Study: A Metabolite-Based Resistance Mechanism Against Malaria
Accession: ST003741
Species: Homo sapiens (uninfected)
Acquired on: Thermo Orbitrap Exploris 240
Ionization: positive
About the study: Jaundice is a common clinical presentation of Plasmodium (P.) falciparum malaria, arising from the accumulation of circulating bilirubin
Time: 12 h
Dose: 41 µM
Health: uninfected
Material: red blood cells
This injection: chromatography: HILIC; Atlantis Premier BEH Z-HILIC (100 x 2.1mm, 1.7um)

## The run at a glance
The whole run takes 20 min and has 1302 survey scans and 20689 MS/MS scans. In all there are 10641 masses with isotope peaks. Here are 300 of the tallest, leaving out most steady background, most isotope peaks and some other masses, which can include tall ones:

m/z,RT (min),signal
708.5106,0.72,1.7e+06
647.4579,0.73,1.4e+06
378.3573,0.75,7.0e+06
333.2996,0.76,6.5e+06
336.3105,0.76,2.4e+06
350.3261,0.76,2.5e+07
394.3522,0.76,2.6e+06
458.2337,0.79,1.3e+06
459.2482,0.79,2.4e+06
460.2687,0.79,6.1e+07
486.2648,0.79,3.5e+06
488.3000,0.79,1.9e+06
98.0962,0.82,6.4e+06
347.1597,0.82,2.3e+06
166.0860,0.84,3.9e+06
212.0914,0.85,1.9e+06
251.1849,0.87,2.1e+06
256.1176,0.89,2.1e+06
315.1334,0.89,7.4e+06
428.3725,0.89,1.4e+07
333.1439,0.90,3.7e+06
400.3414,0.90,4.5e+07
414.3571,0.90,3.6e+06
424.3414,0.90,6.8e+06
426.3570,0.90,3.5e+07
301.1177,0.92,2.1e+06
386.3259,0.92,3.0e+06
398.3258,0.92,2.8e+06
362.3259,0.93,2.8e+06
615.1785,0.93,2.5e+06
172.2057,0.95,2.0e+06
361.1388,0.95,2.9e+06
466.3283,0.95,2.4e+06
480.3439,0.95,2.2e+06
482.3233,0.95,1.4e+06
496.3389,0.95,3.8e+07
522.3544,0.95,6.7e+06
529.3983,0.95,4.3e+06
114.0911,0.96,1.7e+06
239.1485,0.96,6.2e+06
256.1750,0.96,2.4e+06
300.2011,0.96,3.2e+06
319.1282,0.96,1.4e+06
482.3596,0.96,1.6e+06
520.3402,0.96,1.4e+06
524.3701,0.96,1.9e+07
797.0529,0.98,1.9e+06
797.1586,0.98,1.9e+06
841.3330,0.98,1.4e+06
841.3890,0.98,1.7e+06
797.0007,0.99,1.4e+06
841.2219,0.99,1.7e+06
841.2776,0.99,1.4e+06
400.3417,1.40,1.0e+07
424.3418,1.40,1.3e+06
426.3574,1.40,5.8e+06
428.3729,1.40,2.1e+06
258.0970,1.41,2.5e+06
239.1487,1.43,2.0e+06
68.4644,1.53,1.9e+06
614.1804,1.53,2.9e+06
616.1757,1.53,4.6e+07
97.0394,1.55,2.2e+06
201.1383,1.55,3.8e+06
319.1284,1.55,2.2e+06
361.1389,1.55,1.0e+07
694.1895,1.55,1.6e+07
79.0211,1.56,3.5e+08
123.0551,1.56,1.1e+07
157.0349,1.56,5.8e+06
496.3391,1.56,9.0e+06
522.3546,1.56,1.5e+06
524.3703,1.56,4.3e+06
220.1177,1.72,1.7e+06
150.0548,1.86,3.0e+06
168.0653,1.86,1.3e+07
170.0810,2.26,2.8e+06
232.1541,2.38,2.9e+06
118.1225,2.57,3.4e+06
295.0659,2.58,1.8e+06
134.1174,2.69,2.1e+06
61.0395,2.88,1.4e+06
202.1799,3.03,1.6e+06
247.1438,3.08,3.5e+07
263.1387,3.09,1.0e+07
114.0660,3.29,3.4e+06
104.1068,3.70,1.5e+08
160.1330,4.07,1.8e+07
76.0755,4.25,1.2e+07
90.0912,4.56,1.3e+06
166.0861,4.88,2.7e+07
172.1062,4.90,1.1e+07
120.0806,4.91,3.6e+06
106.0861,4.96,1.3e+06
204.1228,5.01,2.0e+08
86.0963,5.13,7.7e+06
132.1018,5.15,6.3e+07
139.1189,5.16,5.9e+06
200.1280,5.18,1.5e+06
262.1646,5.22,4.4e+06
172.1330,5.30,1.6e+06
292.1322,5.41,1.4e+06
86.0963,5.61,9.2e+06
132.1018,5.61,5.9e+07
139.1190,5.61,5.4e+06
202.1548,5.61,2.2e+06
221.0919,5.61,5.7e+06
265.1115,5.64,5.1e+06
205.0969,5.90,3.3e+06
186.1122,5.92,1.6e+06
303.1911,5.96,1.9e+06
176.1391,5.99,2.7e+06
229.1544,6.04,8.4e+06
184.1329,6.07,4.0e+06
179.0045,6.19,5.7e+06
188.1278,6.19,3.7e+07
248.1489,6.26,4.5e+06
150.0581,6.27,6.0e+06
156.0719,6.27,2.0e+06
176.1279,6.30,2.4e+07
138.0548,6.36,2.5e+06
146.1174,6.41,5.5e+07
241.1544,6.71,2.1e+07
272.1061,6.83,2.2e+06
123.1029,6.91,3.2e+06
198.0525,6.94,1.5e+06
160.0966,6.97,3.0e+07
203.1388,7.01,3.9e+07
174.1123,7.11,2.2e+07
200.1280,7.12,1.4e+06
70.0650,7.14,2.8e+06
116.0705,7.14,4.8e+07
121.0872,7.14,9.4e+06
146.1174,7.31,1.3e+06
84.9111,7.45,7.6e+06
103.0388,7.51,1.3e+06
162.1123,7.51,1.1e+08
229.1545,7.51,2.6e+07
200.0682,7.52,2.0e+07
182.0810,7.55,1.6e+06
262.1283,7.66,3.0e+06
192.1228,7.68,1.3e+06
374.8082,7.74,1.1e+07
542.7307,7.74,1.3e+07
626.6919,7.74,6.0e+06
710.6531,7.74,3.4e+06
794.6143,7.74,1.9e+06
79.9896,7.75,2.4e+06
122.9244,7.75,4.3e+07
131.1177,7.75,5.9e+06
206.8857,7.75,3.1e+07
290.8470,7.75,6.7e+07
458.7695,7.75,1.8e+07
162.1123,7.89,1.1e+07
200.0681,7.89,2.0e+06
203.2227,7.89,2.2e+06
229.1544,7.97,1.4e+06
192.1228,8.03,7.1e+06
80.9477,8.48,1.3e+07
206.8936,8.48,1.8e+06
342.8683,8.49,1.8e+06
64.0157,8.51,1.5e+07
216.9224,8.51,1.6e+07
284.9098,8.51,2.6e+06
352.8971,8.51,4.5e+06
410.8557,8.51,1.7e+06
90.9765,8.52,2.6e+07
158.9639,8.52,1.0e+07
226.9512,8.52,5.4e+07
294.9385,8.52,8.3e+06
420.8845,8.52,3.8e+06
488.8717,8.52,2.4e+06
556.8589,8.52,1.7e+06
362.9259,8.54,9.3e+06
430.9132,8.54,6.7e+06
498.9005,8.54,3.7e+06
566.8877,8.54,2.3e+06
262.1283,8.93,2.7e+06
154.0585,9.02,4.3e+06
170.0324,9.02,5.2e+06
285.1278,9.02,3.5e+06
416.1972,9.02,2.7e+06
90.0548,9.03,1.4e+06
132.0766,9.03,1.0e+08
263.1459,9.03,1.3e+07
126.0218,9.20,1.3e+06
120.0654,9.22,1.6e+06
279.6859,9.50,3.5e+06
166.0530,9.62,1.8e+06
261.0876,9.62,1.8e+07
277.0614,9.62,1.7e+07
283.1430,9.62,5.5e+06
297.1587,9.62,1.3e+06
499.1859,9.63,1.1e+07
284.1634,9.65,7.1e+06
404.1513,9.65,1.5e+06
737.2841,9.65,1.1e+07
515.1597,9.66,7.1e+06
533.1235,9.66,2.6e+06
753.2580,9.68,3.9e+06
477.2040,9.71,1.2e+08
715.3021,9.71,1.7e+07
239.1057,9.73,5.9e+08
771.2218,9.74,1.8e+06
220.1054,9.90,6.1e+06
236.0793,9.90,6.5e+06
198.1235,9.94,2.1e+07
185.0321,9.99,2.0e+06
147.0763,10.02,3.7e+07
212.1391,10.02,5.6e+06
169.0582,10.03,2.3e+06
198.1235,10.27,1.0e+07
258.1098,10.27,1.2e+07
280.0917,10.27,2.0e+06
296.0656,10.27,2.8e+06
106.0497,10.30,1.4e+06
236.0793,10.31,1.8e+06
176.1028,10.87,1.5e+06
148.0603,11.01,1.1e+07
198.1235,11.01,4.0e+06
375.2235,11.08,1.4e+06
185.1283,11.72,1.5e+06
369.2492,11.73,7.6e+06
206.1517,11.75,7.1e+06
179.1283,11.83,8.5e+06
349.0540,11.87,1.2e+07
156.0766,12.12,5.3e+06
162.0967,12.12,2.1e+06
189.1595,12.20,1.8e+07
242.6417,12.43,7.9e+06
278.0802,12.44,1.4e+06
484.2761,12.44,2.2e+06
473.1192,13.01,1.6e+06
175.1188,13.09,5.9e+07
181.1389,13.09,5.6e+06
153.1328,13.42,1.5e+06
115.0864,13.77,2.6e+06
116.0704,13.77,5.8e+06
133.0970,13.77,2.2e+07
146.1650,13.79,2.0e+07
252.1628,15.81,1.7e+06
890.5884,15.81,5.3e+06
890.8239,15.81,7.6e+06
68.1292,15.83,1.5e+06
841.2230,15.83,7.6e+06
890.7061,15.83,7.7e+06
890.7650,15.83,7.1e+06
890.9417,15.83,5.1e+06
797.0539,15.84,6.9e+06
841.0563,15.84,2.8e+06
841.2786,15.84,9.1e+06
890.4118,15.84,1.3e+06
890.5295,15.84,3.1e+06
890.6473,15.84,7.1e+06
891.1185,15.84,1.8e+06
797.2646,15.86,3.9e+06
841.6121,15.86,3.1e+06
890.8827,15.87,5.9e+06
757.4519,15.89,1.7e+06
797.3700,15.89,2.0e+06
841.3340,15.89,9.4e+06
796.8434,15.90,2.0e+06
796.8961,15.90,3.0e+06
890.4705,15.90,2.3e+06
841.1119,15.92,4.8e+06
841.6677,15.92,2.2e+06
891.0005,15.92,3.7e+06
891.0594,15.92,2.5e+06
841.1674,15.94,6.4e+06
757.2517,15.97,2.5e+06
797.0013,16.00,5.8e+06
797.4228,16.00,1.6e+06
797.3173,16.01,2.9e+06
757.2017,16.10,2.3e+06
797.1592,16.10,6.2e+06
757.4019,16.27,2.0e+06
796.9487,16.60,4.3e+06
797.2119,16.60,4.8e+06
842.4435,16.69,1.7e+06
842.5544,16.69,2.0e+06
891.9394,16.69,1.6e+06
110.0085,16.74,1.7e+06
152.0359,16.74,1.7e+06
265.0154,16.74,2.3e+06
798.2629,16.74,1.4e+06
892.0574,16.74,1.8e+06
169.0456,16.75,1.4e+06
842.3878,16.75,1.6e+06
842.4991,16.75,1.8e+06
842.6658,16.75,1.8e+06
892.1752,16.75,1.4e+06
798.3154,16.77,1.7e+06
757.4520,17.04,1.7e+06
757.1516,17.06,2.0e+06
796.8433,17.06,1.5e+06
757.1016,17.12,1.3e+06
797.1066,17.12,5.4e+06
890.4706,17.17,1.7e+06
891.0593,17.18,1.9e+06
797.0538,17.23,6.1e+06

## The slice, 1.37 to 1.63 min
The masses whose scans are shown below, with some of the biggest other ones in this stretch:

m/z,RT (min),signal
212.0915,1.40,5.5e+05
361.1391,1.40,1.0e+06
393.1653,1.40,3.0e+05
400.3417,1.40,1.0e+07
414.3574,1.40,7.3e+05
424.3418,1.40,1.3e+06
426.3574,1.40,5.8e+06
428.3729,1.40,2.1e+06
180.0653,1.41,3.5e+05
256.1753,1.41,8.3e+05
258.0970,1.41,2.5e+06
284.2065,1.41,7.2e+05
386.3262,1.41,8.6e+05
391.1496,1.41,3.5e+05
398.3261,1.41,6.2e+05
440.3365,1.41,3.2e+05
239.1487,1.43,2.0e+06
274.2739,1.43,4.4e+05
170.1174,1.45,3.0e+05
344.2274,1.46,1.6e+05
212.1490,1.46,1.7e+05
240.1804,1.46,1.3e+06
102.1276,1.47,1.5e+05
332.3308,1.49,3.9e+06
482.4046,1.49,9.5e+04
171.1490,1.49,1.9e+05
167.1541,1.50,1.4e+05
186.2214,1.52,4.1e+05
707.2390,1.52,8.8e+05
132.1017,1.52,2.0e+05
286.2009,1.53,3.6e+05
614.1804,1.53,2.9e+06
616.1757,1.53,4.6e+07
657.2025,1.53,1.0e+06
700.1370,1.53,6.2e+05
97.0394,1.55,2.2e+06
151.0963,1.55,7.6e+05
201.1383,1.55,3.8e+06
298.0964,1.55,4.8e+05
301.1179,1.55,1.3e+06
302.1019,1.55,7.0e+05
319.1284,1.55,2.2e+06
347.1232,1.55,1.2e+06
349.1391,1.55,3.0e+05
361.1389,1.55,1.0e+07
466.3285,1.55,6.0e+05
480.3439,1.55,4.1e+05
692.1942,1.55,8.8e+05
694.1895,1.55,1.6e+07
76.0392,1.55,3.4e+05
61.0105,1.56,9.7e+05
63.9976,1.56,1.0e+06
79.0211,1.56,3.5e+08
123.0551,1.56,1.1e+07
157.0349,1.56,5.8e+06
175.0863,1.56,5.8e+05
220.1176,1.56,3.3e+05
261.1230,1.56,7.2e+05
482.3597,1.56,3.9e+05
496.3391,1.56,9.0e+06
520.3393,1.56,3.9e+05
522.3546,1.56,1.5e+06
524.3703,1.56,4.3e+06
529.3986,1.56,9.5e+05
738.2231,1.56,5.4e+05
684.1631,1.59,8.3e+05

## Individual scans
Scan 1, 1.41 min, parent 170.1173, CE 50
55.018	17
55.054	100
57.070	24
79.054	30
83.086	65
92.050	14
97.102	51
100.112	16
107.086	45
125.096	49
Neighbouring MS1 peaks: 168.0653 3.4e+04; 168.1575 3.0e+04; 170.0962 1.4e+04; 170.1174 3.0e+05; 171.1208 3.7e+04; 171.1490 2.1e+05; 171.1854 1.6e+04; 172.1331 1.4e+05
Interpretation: Composition C9H16NO2+; not identified further. Estimated probability 1.00.
Annotated peaks:
55.018 C3H3O+
55.054 C4H7+
57.070 C4H9+
79.054 C6H7+ (loss of C3H9NO2)
83.086 C6H11+ (loss of C3H5NO2)
92.050 C6H6N+
97.102 C7H13+ (loss of C2H3NO2)
100.112 C6H14N+ (loss of C3H2O2)
107.086 C8H11+ (loss of CH5NO2)
125.096 C8H13O+ (loss of CH3NO)

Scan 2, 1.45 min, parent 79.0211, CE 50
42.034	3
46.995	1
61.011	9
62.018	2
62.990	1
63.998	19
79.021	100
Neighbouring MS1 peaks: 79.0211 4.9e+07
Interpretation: Likely Dimethyl sulfoxide, C[S+](C)[O-] (C2H6OS, [M+H]+). Estimated probability 0.77.
Structure candidates for C2H6OS [M+H]+, most likely first:
Dimethyl sulfoxide, C[S+](C)[O-] 0.77
other 0.23
Annotated peaks:
61.011 C2H5S+ (loss of H2O)
62.990 CH3OS+ (loss of CH4)
79.021 C2H7OS+ (precursor)

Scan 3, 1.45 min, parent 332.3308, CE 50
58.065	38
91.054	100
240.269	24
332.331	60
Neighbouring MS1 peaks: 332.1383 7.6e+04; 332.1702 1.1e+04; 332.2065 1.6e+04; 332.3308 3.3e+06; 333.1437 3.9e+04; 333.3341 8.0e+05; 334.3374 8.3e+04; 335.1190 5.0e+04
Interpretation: [M]+ of C23H42N: Benzyl-dimethyl-tetradecylammonium, CCCCCCCCCCCCCC[N+](C)(C)Cc1ccccc1, or an isomer much like it. Estimated probability 0.97. Class: Benzene and substituted derivatives.
Annotated peaks:
58.065 C3H8N+
91.054 C7H7+
240.269 C16H34N+ (loss of C7H8)
332.331 C23H42N+ (precursor)

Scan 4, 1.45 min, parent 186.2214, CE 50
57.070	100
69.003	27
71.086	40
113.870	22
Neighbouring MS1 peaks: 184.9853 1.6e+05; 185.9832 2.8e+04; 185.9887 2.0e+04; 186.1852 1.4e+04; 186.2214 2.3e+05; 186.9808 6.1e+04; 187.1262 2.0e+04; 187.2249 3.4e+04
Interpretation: Composition C12H28N+; not identified further. Estimated probability 1.00. Class: Organonitrogen compounds.
Annotated peaks:
57.070 C4H9+
71.086 C5H11+

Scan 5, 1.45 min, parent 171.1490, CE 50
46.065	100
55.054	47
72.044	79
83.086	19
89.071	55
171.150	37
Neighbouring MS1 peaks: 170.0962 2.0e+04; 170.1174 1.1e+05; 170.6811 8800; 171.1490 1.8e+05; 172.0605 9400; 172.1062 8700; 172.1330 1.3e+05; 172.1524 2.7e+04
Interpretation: 3-Cyclohexyl-1,1-dimethylurea, CN(C)C(=O)NC1CCCCC1; C9H18N2O, [M+H]+. No standard was run. Estimated probability 0.92. Class: Organic carbonic acids and derivatives.
Structure candidates for C9H18N2O [M+H]+, most likely first:
3-Cyclohexyl-1,1-dimethylurea, CN(C)C(=O)NC1CCCCC1 0.92
other 0.08
Annotated peaks:
46.065 C2H8N+
55.054 C4H7+
72.044 C3H6NO+ (loss of C6H13N)
83.086 C6H11+ (loss of C3H8N2O)
89.071 C3H9N2O+ (loss of C6H10)
171.150 C9H19N2O+ (precursor)

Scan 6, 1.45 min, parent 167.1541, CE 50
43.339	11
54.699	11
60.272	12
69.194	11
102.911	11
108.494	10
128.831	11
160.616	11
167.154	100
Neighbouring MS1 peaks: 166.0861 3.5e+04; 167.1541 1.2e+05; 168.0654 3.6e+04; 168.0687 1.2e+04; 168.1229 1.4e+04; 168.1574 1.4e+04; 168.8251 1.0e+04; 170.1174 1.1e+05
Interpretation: Best ion formula, uncertain: C10H19N2+. This scan alone may not settle the call.

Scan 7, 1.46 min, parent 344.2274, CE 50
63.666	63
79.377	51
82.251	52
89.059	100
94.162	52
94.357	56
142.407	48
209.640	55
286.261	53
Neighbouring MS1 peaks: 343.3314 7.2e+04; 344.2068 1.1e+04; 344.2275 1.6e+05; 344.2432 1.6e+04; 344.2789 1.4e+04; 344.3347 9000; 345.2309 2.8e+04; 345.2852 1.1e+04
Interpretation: Best ion formula, uncertain: C14H34NO8+. This scan alone may not settle the call. Much of the strong signal is not assigned to this ion.

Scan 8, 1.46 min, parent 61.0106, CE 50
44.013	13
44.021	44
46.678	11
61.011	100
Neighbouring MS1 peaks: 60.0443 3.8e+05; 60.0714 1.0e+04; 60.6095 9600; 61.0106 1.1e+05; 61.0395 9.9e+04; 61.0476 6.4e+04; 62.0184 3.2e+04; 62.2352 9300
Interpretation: Appears at about the same time as scan 2, whose fragments include this mass, so it may be a piece formed before the scan. Going by this scan only: Best ion formula, uncertain: C2H5S+. Another ion of the same compound would help confirm this. The spectrum may be mixed.

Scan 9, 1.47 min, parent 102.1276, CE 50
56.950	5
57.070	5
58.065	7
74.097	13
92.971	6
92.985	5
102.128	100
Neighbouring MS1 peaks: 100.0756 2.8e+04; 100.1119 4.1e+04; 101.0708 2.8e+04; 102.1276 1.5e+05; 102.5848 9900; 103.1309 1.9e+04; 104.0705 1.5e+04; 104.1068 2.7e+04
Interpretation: Ion C6H16N+, likely [M+H]+ of C6H15N; structure open. Estimated probability 0.96. Class: Organonitrogen compounds.
Structure candidates for C6H15N [M+H]+, most likely first:
Triethylamine, CCN(CC)CC 0.49
1,3-Dimethylbutylamine, CC(C)CC(C)N 0.08
hexylamine, CCCCCCN 0.06
other 0.37
Annotated peaks:
57.070 C4H9+ (loss of C2H7N)
58.065 C3H8N+ (loss of C3H8)
74.097 C4H12N+ (loss of C2H4)
102.128 C6H16N+ (precursor)

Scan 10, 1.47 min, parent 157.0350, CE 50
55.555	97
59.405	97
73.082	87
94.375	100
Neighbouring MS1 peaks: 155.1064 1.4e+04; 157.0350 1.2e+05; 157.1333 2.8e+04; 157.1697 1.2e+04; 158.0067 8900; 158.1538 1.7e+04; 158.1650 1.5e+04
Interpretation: Elutes with scan 2, and the two masses fit one molecule, C2H6OS, as [M+H]+ there and [2M+H]+ here. So this ion is probably C4H13O2S2+.

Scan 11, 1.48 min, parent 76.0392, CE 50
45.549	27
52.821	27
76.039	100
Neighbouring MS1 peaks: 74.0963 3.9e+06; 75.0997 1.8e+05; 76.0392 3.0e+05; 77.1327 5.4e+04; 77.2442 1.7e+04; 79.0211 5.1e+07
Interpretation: Best ion formula, uncertain: C2H6NO2+. This scan alone may not settle the call.

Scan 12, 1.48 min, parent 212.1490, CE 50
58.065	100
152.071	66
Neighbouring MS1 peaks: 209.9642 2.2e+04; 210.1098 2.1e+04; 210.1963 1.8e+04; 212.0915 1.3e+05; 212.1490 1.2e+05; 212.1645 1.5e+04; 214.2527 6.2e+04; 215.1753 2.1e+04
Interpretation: Best ion formula, uncertain: C8H22NO5+. This scan alone may not settle the call. Estimated probability 0.84. The spectrum may be mixed.
Annotated peaks:
58.065 C3H8N+

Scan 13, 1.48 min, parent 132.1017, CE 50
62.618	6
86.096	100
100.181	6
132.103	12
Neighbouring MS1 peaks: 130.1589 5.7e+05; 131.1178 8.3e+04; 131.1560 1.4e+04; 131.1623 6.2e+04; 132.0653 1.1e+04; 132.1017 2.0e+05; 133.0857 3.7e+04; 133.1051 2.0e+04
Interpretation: Ion C6H14NO2+, likely [M+H]+ of C6H13NO2; structure open. Estimated probability 0.85. Class: Carboxylic acids and derivatives. This scan alone may not settle the call.
Structure candidates for C6H13NO2 [M+H]+, most likely first:
Leucine, CC(C)CC(N)C(=O)O 0.17
Isoleucine, CCC(C)C(N)C(=O)O 0.04
other 0.79
Annotated peaks:
86.096 C5H12N+ (loss of CH2O2)
132.103 C6H14NO2+ (precursor)

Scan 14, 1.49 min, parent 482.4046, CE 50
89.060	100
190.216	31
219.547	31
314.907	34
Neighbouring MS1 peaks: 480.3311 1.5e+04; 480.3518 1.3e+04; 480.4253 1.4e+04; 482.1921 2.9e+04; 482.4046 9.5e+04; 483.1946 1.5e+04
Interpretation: Ion C25H56NO7+, likely [M+NH4]+ of C25H52O7; structure open. Estimated probability 0.91. Class: Organooxygen compounds. This scan alone may not settle the call.
Structure candidates for C25H52O7 [M+NH4]+, most likely first:
CCCCCCCCCCCCCOCCOCCOCCOCCOCCOCCO 0.46
CC(C)CCCCCCCCCCOCCOCCOCCOCCOCCOCCO 0.03
other 0.51

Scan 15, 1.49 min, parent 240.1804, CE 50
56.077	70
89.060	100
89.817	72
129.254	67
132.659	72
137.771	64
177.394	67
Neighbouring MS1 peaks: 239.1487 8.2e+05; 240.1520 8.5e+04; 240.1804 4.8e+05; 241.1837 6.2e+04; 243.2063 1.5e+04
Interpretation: Composition C10H26NO5+; not identified further. This scan alone may not settle the call. Much of the strong signal is not assigned to this ion.

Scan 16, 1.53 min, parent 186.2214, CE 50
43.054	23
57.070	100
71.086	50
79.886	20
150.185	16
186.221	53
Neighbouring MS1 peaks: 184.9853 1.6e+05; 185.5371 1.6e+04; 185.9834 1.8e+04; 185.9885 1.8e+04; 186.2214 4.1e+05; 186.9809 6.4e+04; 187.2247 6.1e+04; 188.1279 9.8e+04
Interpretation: Composition C12H28N+; not identified further. Estimated probability 1.00. Class: Organonitrogen compounds.
Annotated peaks:
43.054 C3H7+
57.070 C4H9+
71.086 C5H11+
186.221 C12H28N+ (precursor)

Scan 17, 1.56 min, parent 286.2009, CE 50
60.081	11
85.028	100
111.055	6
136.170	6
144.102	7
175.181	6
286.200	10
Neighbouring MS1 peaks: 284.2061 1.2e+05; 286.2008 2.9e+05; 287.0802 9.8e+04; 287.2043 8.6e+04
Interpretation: Composition C15H28NO4+; not identified further. Estimated probability 1.00. Class: Fatty Acyls.
Annotated peaks:
60.081 C3H10N+
85.028 C4H5O2+
144.102 C7H14NO2+
286.200 C15H28NO4+ (precursor)

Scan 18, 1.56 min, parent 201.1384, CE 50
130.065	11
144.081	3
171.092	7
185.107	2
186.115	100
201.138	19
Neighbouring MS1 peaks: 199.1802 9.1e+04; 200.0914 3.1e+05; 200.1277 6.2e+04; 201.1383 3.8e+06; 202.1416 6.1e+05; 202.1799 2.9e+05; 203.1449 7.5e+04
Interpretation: Ion C13H17N2+, likely [M+H]+ of C13H16N2; structure open. Estimated probability 0.89.
Annotated peaks:
130.065 C9H8N+ (loss of C4H9N)
171.092 C11H11N2+ (loss of C2H6)
186.115 C12H14N2+•
201.138 C13H17N2+ (precursor)

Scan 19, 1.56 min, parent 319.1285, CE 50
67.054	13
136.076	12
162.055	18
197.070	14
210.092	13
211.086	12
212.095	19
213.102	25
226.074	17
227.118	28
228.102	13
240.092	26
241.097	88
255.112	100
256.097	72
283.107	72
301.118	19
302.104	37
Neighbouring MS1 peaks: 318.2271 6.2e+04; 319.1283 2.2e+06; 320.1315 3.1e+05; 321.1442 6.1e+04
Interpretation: Composition C16H19N2O5+; not identified further. Estimated probability 0.99.
Annotated peaks:
67.054 C5H7+
136.076 C8H10NO+
162.055 C9H8NO2+
210.092 C14H12NO+
211.086 C13H11N2O+
212.095 C13H12N2O+•
213.102 C13H13N2O+
226.074 C13H10N2O2+•
227.118 C14H15N2O+ (loss of C2H4O4)
228.102 C14H14NO2+ (loss of C2H5NO3)
241.097 C14H13N2O2+ (loss of C2H6O3)
255.112 C15H15N2O2+ (loss of CH2O2 + H2O)
256.097 C15H14NO3+ (loss of CH5NO2)
283.107 C16H15N2O3+ (loss of 2 H2O)
301.118 C16H17N2O4+ (loss of H2O)

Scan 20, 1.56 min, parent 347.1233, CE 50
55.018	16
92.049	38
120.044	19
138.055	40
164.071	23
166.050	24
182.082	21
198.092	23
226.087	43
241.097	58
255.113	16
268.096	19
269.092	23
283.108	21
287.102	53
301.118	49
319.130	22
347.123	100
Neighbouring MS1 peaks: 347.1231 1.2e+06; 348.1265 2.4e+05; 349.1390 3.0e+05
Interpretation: Ion C17H19N2O6+, likely [M+H]+ of C17H18N2O6; structure open. Estimated probability 0.80.
Annotated peaks:
55.018 C3H3O+
92.049 C6H6N+
120.044 C7H6NO+
138.055 C7H8NO2+
164.071 C9H10NO2+
166.050 C8H8NO3+
182.082 C9H12NO3+
198.092 C13H12NO+
226.087 C14H12NO2+
241.097 C14H13N2O2+
255.113 C15H15N2O2+ (loss of C2H4O4)
268.096 C16H14NO3+ (loss of CH5NO3)
269.092 C15H13N2O3+ (loss of C2H6O3)
283.108 C16H15N2O3+ (loss of CH2O2 + H2O)
287.102 C15H15N2O4+ (loss of C2H4O2)
301.118 C16H17N2O4+ (loss of CH2O2)
347.123 C17H19N2O6+ (precursor)

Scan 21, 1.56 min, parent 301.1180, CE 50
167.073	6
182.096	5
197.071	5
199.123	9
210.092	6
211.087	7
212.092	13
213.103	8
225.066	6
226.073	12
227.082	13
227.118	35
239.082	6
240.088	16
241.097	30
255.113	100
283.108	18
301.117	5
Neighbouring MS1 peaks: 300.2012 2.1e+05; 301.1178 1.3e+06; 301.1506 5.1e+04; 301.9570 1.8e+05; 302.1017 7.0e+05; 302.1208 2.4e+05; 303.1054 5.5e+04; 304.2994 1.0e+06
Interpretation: Comes out with scan 20, whose fragments include this mass, so it may be a piece broken off in the ion source. Without that clue: Ion C16H17N2O4+, likely [M+H]+ of C16H16N2O4; structure open. Estimated probability 0.90.
Annotated peaks:
182.096 C13H12N+
197.071 C12H9N2O+
199.123 C13H15N2+
210.092 C14H12NO+ (loss of C2H5NO3)
211.087 C13H11N2O+ (loss of C3H6O3)
212.092 C10H14NO4+ (loss of C6H3N)
213.103 C13H13N2O+ (loss of C3H4O3)
225.066 C13H9N2O2+ (loss of C3H8O2)
226.073 C13H10N2O2+•
227.082 C13H11N2O2+ (loss of C3H6O2)
227.118 C14H15N2O+ (loss of C2H2O3)
239.082 C14H11N2O2+ (loss of C2H6O2)
241.097 C14H13N2O2+ (loss of C2H4O2)
255.113 C15H15N2O2+ (loss of CH2O2)
283.108 C16H15N2O3+ (loss of H2O)
301.117 C16H17N2O4+ (precursor)

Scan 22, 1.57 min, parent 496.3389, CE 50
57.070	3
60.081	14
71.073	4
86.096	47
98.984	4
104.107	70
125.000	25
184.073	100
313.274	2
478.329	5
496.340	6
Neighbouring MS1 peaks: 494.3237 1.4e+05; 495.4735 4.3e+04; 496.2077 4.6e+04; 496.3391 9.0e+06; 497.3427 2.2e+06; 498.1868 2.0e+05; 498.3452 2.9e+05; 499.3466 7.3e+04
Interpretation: Lipid: LPC 16:0 (C24H50NO7P, [M+H]+).
Annotated peaks:
60.081 C3H10N+
86.096 C5H12N+
104.107 C5H14NO+
125.000 C2H6O4P+
184.073 C5H15NO4P+
478.329 C24H49NO6P+ (loss of H2O)
496.340 C24H51NO7P+ (precursor)

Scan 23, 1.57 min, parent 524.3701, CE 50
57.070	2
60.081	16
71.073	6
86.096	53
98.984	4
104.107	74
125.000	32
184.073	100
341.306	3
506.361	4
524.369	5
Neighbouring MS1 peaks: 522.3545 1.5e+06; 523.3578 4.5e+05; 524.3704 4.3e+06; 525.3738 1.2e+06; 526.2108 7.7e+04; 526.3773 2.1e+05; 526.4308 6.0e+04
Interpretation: Fragments are those of a lysophosphatidylcholine. Mass fits LPC 18:0, C26H54NO7P, as [M+H]+.
Annotated peaks:
60.081 C3H10N+
86.096 C5H12N+
104.107 C5H14NO+
125.000 C2H6O4P+
184.073 C5H15NO4P+
506.361 C26H53NO6P+ (loss of H2O)
524.369 C26H55NO7P+ (precursor)

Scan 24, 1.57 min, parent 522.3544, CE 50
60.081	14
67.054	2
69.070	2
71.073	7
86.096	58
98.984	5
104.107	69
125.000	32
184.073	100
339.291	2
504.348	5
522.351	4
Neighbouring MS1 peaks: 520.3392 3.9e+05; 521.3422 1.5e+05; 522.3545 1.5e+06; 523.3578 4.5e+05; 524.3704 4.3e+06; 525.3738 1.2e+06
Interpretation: Level 3: LPC 18:1 | C26H52NO7P | [M+H]+.
Annotated peaks:
60.081 C3H10N+
86.096 C5H12N+
98.984 H4O4P+
104.107 C5H14NO+
125.000 C2H6O4P+
184.073 C5H15NO4P+
522.351 C26H53NO7P+ (precursor)

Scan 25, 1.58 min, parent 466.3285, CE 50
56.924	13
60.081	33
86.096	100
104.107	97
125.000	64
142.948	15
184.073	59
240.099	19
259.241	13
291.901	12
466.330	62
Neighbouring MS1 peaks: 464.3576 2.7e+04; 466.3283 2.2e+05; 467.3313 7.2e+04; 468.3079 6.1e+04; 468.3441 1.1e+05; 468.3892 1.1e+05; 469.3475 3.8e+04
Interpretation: Lipid LPC O-15:1 (C23H48NO6P, [M+H]+); chains and positions are not fixed. Estimated probability 0.97.
Annotated peaks:
60.081 C3H10N+
86.096 C5H12N+
104.107 C5H14NO+
125.000 C2H6O4P+
184.073 C5H15NO4P+
240.099 C8H19NO5P+
466.330 C23H49NO6P+ (precursor)

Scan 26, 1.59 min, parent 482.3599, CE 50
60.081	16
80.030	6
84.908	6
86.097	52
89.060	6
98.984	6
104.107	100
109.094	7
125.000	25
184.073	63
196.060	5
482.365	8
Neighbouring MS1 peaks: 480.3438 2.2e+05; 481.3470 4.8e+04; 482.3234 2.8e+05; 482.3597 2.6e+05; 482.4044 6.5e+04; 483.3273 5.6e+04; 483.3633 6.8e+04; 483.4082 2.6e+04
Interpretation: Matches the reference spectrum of LPC O-16:0: C24H52NO6P, ion [M+H]+. (ether lysophosphatidylcholine).
Annotated peaks:
60.081 C3H10N+
86.097 C5H12N+
104.107 C5H14NO+
125.000 C2H6O4P+
184.073 C5H15NO4P+
482.365 C24H53NO6P+ (precursor)

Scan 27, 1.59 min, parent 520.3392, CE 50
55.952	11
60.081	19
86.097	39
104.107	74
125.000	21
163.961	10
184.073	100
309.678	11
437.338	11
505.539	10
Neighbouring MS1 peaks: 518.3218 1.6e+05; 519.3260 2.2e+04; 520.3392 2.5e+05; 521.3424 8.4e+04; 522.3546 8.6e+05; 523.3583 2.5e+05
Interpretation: Fragments are those of a lysophosphatidylcholine. Mass fits LPC 18:2, C26H50NO7P, as [M+H]+. Double-bond position and branching are not determined.
Annotated peaks:
60.081 C3H10N+
86.097 C5H12N+
104.107 C5H14NO+
125.000 C2H6O4P+
184.073 C5H15NO4P+
437.338 C23H50O5P+ (loss of C3HNO2)

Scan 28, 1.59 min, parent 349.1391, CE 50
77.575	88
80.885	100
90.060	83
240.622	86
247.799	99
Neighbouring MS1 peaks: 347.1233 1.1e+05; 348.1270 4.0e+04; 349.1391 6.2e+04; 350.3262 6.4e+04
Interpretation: Best ion formula, uncertain: C17H21N2O6+. Another ion of the same compound would help confirm this. Much of the strong signal is not assigned to this ion.

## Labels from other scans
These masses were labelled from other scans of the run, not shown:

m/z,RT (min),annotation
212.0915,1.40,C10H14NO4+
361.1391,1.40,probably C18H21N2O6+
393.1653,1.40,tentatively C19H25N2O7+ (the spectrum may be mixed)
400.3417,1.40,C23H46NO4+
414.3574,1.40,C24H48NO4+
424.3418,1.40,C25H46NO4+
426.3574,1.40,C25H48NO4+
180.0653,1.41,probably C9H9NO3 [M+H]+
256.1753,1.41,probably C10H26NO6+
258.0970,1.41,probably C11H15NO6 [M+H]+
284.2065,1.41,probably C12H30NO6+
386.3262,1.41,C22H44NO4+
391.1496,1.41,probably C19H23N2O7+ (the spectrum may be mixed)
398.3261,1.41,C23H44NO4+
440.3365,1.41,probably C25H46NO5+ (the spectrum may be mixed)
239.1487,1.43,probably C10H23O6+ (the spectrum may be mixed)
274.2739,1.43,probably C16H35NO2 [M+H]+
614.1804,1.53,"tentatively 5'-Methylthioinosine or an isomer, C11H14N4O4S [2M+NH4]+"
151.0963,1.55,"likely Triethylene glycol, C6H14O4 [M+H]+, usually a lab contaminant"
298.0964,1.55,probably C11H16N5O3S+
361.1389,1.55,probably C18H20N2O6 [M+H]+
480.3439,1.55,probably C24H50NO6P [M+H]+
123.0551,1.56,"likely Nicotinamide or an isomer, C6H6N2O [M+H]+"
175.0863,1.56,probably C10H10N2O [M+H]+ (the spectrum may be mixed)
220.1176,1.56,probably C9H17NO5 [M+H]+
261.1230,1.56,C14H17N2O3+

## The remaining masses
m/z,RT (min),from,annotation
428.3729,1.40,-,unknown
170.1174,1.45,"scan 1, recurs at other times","C9H16NO2+ (perhaps background, or a peak's tail)"
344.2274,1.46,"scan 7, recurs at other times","tentatively C14H34NO8+ (the spectrum may be mixed) (perhaps background, or a peak's tail)"
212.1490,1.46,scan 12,tentatively C8H22NO5+ (the spectrum may be mixed)
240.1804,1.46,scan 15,probably C10H26NO5+ (the spectrum may be mixed)
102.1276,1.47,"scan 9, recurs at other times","probably C6H15N [M+H]+ (perhaps background, or a peak's tail)"
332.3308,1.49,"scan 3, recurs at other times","Benzyl-dimethyl-tetradecylammonium or an isomer, C23H42N [M]+, usually a lab contaminant (perhaps background, or a peak's tail)"
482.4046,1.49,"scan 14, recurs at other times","probably C25H52O7 [M+NH4]+ (perhaps background, or a peak's tail)"
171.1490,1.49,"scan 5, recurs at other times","3-Cyclohexyl-1,1-dimethylurea, C9H18N2O [M+H]+ (perhaps background, or a peak's tail)"
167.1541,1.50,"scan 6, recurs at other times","tentatively C10H19N2+ (perhaps background, or a peak's tail)"
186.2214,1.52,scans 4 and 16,C12H28N+
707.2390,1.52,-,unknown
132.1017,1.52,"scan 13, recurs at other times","probably C6H13NO2 [M+H]+ (perhaps background, or a peak's tail)"
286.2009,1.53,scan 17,C15H28NO4+
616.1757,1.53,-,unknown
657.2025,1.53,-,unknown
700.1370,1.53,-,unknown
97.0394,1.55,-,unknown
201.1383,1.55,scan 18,probably C13H16N2 [M+H]+
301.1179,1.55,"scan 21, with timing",probably [M+H-H2O]+ of the molecule that gives 319.1284 (C16H18N2O5)
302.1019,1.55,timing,probably [M+H-NH3]+ of the molecule that gives 319.1284 (C16H18N2O5)
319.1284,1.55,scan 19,"C16H19N2O5+, which with 301.1179 and 302.1019 fits [M+H]+ of C16H18N2O5"
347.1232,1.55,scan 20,probably C17H18N2O6 [M+H]+
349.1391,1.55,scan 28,tentatively C17H21N2O6+ (the spectrum may be mixed)
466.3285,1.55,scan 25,"LPC O-15:1, C23H48NO6P [M+H]+"
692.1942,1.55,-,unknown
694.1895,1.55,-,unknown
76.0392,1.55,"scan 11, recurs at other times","tentatively C2H6NO2+ (perhaps background, or a peak's tail)"
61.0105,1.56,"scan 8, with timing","C2H5S+, probably an in-source fragment of the molecule that gives 79.0211 (likely Dimethyl sulfoxide), usually a lab contaminant"
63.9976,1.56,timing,"probably an in-source fragment of the molecule that gives 79.0211 (likely Dimethyl sulfoxide), usually a lab contaminant"
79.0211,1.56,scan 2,"likely Dimethyl sulfoxide, C2H6OS [M+H]+, usually a lab contaminant"
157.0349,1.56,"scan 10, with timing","probably [2M+H]+ of the molecule that gives 79.0211 (likely Dimethyl sulfoxide), usually a lab contaminant"
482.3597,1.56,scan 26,"putatively LPC O-16:0, C24H52NO6P [M+H]+"
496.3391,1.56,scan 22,"LPC 16:0, C24H50NO7P [M+H]+"
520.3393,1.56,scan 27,"LPC 18:2, C26H50NO7P [M+H]+"
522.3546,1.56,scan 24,"LPC 18:1, C26H52NO7P [M+H]+"
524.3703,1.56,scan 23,"LPC 18:0, C26H54NO7P [M+H]+"
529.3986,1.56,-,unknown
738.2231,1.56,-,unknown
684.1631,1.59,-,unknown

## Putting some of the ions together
- At 1.55 min, 3 masses probably come from one molecule, C16H18N2O5: 319.1284 [M+H]+, 301.1179 [M+H-H2O]+ and 302.1019 [M+H-NH3]+.
- At 1.56 min, 4 masses probably come from one molecule, likely Dimethyl sulfoxide (C2H6OS), usually a lab contaminant: 79.0211 [M+H]+, 157.0349 [2M+H]+, 61.0105 fragment and 63.9976 fragment.